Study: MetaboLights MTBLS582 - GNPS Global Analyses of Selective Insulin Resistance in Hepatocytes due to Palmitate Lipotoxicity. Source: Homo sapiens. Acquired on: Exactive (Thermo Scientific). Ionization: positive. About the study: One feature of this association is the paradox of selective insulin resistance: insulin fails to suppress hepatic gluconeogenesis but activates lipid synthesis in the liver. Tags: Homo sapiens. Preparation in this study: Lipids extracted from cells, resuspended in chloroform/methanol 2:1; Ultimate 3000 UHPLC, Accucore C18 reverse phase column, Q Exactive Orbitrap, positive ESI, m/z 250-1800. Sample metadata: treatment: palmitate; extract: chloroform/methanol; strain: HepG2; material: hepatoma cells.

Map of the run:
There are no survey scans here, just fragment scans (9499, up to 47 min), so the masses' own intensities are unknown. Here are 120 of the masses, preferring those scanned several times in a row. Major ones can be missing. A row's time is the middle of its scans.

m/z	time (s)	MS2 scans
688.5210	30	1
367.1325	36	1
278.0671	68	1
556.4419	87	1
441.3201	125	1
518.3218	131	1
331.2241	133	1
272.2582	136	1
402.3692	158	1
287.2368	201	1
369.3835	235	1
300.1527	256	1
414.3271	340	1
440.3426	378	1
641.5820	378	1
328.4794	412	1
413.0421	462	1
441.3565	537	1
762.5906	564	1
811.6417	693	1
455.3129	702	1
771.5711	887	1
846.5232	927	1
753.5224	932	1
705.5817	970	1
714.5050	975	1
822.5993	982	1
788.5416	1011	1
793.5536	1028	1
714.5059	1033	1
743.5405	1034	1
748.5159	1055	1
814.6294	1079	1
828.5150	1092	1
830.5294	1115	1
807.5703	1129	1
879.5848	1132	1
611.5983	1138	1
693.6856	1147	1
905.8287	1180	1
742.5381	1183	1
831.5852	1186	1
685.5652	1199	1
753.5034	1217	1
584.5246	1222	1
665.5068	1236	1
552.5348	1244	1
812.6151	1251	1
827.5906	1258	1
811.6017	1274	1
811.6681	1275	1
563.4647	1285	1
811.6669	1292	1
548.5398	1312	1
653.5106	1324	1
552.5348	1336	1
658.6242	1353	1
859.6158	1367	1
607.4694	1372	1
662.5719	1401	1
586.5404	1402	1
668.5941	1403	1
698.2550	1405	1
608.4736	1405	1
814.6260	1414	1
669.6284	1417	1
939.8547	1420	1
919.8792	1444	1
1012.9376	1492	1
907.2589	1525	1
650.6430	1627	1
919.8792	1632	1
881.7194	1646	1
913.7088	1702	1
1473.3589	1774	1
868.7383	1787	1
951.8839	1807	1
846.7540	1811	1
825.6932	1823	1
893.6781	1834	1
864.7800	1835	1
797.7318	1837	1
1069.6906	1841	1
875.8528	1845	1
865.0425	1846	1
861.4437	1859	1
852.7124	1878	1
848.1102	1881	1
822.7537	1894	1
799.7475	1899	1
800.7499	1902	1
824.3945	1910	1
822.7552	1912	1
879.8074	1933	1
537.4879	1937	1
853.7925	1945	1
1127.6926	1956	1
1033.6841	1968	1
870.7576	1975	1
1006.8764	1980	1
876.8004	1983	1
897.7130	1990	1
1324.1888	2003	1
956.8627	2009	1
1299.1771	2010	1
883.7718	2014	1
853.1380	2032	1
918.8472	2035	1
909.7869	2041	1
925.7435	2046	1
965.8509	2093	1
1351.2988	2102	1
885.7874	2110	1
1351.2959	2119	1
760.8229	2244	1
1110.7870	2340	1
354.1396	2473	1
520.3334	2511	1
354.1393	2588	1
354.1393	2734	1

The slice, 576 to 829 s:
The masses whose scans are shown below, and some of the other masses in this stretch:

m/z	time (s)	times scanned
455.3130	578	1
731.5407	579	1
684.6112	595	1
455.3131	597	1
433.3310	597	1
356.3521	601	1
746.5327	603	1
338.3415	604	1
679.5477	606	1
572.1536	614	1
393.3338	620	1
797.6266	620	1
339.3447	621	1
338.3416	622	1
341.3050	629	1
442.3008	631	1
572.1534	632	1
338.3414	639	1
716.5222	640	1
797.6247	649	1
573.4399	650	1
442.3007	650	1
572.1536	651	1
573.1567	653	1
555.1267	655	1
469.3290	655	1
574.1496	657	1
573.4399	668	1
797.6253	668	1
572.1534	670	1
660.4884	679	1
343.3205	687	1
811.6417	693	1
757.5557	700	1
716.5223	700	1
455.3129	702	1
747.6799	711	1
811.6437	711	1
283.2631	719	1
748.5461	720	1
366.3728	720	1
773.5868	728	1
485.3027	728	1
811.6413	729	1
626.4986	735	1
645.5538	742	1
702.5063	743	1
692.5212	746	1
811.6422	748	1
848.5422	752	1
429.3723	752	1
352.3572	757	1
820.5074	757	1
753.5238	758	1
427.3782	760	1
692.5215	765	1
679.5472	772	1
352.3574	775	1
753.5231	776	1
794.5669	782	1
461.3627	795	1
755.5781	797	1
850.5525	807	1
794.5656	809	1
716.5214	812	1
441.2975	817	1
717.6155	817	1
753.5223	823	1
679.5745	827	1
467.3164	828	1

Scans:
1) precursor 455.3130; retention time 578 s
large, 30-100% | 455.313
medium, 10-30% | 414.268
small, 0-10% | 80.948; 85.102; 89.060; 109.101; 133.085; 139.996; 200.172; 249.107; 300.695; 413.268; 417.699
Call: Neutral losses: C3H6 to 413.268. Small ions: 89.060 C4H9O2+, 85.102 C6H13+.

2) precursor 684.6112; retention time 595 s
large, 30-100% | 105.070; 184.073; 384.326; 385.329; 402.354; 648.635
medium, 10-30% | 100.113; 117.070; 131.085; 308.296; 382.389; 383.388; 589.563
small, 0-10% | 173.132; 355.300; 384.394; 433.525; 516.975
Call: Small ions: 117.070 C9H9+, 105.070 C8H9+, 100.113 C6H14N+.

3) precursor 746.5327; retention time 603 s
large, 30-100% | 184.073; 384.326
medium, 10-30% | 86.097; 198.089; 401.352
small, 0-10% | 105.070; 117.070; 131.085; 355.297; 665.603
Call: Fragments: 198.089 C6H17NO4P+, 184.073 C5H15NO4P+, 86.097 C5H12N+. C40H77NO9P+; most likely C40H76NO9P as [M+H]+. No structure assigned.

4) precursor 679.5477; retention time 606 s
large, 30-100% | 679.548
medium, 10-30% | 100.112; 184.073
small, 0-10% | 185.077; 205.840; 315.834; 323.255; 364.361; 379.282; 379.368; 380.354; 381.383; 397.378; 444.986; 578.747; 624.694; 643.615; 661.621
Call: Small ions: 100.112 C6H14N+.

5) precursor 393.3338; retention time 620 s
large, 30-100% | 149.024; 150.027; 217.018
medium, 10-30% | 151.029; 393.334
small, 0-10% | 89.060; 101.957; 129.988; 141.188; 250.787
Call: Small ions: 149.024 C8H5O3+, 89.060 C4H9O2+. Possible markers: 149.024 (phthalate).

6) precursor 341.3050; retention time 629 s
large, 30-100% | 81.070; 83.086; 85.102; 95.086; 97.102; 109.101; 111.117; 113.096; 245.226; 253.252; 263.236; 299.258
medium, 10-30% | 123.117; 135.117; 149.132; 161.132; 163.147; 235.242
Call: Assigned product ions: 113.096 C7H13O+, 97.102 C7H13+, 95.086 C7H11+, 83.086 C6H11+. C21H41O3+; most likely C21H40O3 as [M+H]+. No structure assigned.

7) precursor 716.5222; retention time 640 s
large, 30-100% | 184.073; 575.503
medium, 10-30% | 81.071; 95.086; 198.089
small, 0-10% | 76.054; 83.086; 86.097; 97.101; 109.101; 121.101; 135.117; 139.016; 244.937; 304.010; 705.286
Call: Assigned product ions: 198.089 C6H17NO4P+, 135.117 C10H15+, 95.086 C7H11+, 81.071 C6H9+. Ion formula C39H75NO8P+; adduct and structure open.

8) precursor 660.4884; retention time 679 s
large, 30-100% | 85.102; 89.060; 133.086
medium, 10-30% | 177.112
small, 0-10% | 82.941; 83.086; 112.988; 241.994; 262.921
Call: Tentatively CCCCCCCCCCOCCOCCOCCOCCOCCOCCOCCOCCOCCOCCOCCO or a related isomer (C32H66O12, [M+NH4]+). Class: Organooxygen compounds.
Structure candidates for C32H66O12 [M+NH4]+, most likely first: CCCCCCCCCCOCCOCCOCCOCCOCCOCCOCCOCCOCCOCCOCCO: 0.35 | something else: 0.65

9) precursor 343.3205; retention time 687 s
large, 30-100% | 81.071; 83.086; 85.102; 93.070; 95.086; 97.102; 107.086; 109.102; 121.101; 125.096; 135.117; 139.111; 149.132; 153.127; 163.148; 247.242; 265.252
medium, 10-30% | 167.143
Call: Assigned ions: 135.117 C10H15+, 121.101 C9H13+, 97.102 C7H13+, 95.086 C7H11+, 85.102 C6H13+, 83.086 C6H11+. C21H43O3+; most likely C21H42O3 as [M+H]+. No structure assigned.

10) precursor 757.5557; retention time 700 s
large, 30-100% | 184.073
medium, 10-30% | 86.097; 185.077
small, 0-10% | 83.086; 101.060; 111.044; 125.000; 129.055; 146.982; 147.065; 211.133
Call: Small ions: 129.055 C6H9O3+, 111.044 C6H7O2+, 86.097 C5H12N+, 83.086 C6H11+.

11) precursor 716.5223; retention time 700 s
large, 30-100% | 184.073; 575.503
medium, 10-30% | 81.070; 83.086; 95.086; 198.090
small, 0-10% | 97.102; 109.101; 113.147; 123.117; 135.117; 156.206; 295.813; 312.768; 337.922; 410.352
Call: Assigned ions: 184.073 C5H15NO4P+, 95.086 C7H11+, 83.086 C6H11+, 81.070 C6H9+. Ion formula C39H75NO8P+; adduct and structure open.

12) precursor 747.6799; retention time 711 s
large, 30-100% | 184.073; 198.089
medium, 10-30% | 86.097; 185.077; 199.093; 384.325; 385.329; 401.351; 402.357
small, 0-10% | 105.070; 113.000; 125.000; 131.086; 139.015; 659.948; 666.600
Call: Small ions: 105.070 C8H9+, 86.097 C5H12N+.

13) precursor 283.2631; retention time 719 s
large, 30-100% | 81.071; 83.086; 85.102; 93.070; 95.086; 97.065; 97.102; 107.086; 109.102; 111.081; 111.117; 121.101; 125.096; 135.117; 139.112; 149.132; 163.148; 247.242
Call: Neutral losses: 2 H2O to 247.242. Peaks explained: 149.132 C11H17+, 135.117 C10H15+, 97.102 C7H13+, 95.086 C7H11+, 83.086 C6H11+, 81.071 C6H9+. C18H35O2+; most likely C18H34O2 as [M+H]+. No structure assigned. Class: Fatty Acyls.

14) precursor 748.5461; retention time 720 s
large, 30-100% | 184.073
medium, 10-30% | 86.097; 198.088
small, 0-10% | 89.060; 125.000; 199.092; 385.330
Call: Assigned product ions: 184.073 C5H15NO4P+, 125.000 C2H6O4P+, 86.097 C5H12N+. Probably PC 32:1;O, C40H78NO9P, as [M+H]+.

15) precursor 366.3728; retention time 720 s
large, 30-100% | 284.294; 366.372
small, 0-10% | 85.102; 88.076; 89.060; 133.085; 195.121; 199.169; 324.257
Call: Ion formula C24H48NO+; adduct and structure open.

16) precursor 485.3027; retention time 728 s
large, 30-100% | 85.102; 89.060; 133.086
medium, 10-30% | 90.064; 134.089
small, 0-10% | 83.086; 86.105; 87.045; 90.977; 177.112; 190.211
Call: Small ions: 89.060 C4H9O2+, 87.045 C4H7O2+, 85.102 C6H13+, 83.086 C6H11+. Possible markers: 89.060 (polyethylene glycol unit).

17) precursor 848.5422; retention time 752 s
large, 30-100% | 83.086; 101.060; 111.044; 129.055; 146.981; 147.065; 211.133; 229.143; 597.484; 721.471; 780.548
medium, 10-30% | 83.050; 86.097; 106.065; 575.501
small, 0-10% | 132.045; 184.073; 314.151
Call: Small ions: 111.044 C6H7O2+, 101.060 C5H9O2+, 86.097 C5H12N+, 83.086 C6H11+, 83.050 C5H7O+.

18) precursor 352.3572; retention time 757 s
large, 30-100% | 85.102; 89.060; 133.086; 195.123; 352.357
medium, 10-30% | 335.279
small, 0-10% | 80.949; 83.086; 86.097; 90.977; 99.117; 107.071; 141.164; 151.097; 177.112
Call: Small ions: 107.071 C4H11O3+, 89.060 C4H9O2+, 86.097 C5H12N+, 85.102 C6H13+, 83.086 C6H11+. Possible markers: 89.060 (polyethylene glycol unit).

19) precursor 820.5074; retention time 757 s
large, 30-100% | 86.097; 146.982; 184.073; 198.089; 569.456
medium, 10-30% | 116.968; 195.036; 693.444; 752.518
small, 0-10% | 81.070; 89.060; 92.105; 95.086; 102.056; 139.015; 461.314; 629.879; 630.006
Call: Small ions: 102.056 C4H8NO2+, 86.097 C5H12N+, 81.070 C6H9+.

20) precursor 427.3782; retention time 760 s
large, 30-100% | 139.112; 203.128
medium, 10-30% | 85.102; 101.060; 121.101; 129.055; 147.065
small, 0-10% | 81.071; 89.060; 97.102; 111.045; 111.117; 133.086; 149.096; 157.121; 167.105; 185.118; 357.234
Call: Assigned product ions: 139.112 C9H15O+, 121.101 C9H13+, 85.102 C6H13+. C26H51O4+; most likely C26H50O4 as [M+H]+. No structure assigned.

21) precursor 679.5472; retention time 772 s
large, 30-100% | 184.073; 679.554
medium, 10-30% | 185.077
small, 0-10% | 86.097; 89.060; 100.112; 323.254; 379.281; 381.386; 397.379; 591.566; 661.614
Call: Small ions: 100.112 C6H14N+, 86.097 C5H12N+.

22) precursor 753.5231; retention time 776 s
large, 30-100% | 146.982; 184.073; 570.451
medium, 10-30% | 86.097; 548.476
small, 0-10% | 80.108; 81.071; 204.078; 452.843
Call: Small ions: 86.097 C5H12N+, 81.071 C6H9+.

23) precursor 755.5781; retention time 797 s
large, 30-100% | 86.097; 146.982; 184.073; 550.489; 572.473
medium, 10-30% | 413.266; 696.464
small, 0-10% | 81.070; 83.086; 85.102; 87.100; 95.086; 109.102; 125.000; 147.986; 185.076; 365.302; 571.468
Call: Small ions: 95.086 C7H11+, 86.097 C5H12N+.

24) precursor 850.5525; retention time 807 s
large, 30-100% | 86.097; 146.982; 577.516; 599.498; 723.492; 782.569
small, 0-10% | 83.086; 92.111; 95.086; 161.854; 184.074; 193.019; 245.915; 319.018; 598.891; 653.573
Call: Small ions: 86.097 C5H12N+, 83.086 C6H11+.

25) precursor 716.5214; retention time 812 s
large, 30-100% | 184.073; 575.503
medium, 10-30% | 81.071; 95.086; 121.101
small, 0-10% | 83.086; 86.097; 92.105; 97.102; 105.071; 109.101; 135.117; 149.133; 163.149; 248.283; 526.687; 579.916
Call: Neutral losses: C2H8NO4P to 575.503. Fragment formulas: 184.073 C5H15NO4P+, 121.101 C9H13+. Ion formula C39H75NO8P+; adduct and structure open. Class: Glycerophospholipids.

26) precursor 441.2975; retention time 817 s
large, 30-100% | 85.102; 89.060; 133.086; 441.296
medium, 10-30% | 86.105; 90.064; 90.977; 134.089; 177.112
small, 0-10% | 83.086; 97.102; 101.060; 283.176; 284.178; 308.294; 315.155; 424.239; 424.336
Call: Small ions: 89.060 C4H9O2+, 85.102 C6H13+, 83.086 C6H11+. Possible markers: 89.060 (polyethylene glycol unit).

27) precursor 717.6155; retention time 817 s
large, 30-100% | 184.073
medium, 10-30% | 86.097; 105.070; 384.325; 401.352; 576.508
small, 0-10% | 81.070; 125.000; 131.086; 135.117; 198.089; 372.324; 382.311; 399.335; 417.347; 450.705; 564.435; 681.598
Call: Small ions: 105.070 C8H9+, 86.097 C5H12N+.

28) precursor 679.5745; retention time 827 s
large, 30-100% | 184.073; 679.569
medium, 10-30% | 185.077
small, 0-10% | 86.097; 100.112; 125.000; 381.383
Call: Small ions: 86.097 C5H12N+. Tentative formulas, best first: C37H80N2O6P+ 0.15.

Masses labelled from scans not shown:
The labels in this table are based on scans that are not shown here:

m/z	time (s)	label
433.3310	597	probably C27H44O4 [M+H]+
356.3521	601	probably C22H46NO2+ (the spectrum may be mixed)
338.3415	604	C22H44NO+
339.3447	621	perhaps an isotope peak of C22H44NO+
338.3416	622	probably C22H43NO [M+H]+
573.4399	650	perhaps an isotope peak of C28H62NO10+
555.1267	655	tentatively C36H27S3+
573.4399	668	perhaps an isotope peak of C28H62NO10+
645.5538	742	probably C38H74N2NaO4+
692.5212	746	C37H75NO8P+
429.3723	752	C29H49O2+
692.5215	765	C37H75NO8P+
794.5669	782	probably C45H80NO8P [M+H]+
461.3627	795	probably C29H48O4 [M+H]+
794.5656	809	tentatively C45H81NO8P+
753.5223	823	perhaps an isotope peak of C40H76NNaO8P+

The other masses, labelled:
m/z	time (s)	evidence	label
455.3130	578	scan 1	no label
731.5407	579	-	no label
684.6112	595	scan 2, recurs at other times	no label (perhaps background, or a peak's tail)
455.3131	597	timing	probably [M+Na]+ of the molecule that gives 433.3310 (C27H44O4)
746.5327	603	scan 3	probably C40H76NO9P [M+H]+
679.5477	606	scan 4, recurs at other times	no label (perhaps background, or a peak's tail)
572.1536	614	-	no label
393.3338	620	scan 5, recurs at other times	no label (perhaps background, or a peak's tail)
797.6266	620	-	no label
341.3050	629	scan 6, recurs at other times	probably C21H40O3 [M+H]+ (perhaps background, or a peak's tail)
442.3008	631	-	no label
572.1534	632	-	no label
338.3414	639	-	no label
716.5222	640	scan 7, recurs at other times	probably C39H75NO8P+ (perhaps background, or a peak's tail)
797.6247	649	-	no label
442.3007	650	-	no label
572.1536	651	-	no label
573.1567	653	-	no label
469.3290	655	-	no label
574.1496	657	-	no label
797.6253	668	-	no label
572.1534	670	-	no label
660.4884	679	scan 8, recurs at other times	tentatively CCCCCCCCCCOCCOCCOCCOCCOCCOCCOCCOCCOCCOCCOCCO or an isomer, C32H66O12 [M+NH4]+, usually a lab contaminant (perhaps background, or a peak's tail)
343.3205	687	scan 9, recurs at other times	probably C21H42O3 [M+H]+ (perhaps background, or a peak's tail)
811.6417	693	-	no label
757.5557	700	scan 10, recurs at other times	no label (perhaps background, or a peak's tail)
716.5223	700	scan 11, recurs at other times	C39H75NO8P+ (perhaps background, or a peak's tail)
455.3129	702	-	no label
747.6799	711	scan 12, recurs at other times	no label (perhaps background, or a peak's tail)
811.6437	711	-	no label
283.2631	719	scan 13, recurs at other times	probably C18H34O2 [M+H]+ (perhaps background, or a peak's tail)
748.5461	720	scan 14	likely PC 32:1;O, C40H78NO9P [M+H]+
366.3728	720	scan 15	probably C24H48NO+
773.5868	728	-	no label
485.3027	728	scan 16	no label
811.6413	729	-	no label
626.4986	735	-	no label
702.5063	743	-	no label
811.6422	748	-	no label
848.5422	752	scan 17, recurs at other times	no label (perhaps background, or a peak's tail)
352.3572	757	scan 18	no label
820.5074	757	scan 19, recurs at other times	no label (perhaps background, or a peak's tail)
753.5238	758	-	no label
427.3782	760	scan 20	probably C26H50O4 [M+H]+
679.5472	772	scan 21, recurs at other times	no label (perhaps background, or a peak's tail)
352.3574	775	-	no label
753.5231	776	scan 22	no label
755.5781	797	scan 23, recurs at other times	no label (perhaps background, or a peak's tail)
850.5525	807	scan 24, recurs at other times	no label (perhaps background, or a peak's tail)
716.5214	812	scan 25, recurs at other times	C39H75NO8P+ (perhaps background, or a peak's tail)
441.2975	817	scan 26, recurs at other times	no label (perhaps background, or a peak's tail)
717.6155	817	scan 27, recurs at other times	no label (perhaps background, or a peak's tail)
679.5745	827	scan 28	no label
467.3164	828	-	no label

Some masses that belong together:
- At 597 s, 2 masses probably come from one molecule, C27H44O4: 433.3310 [M+H]+ and 455.3131 [M+Na]+.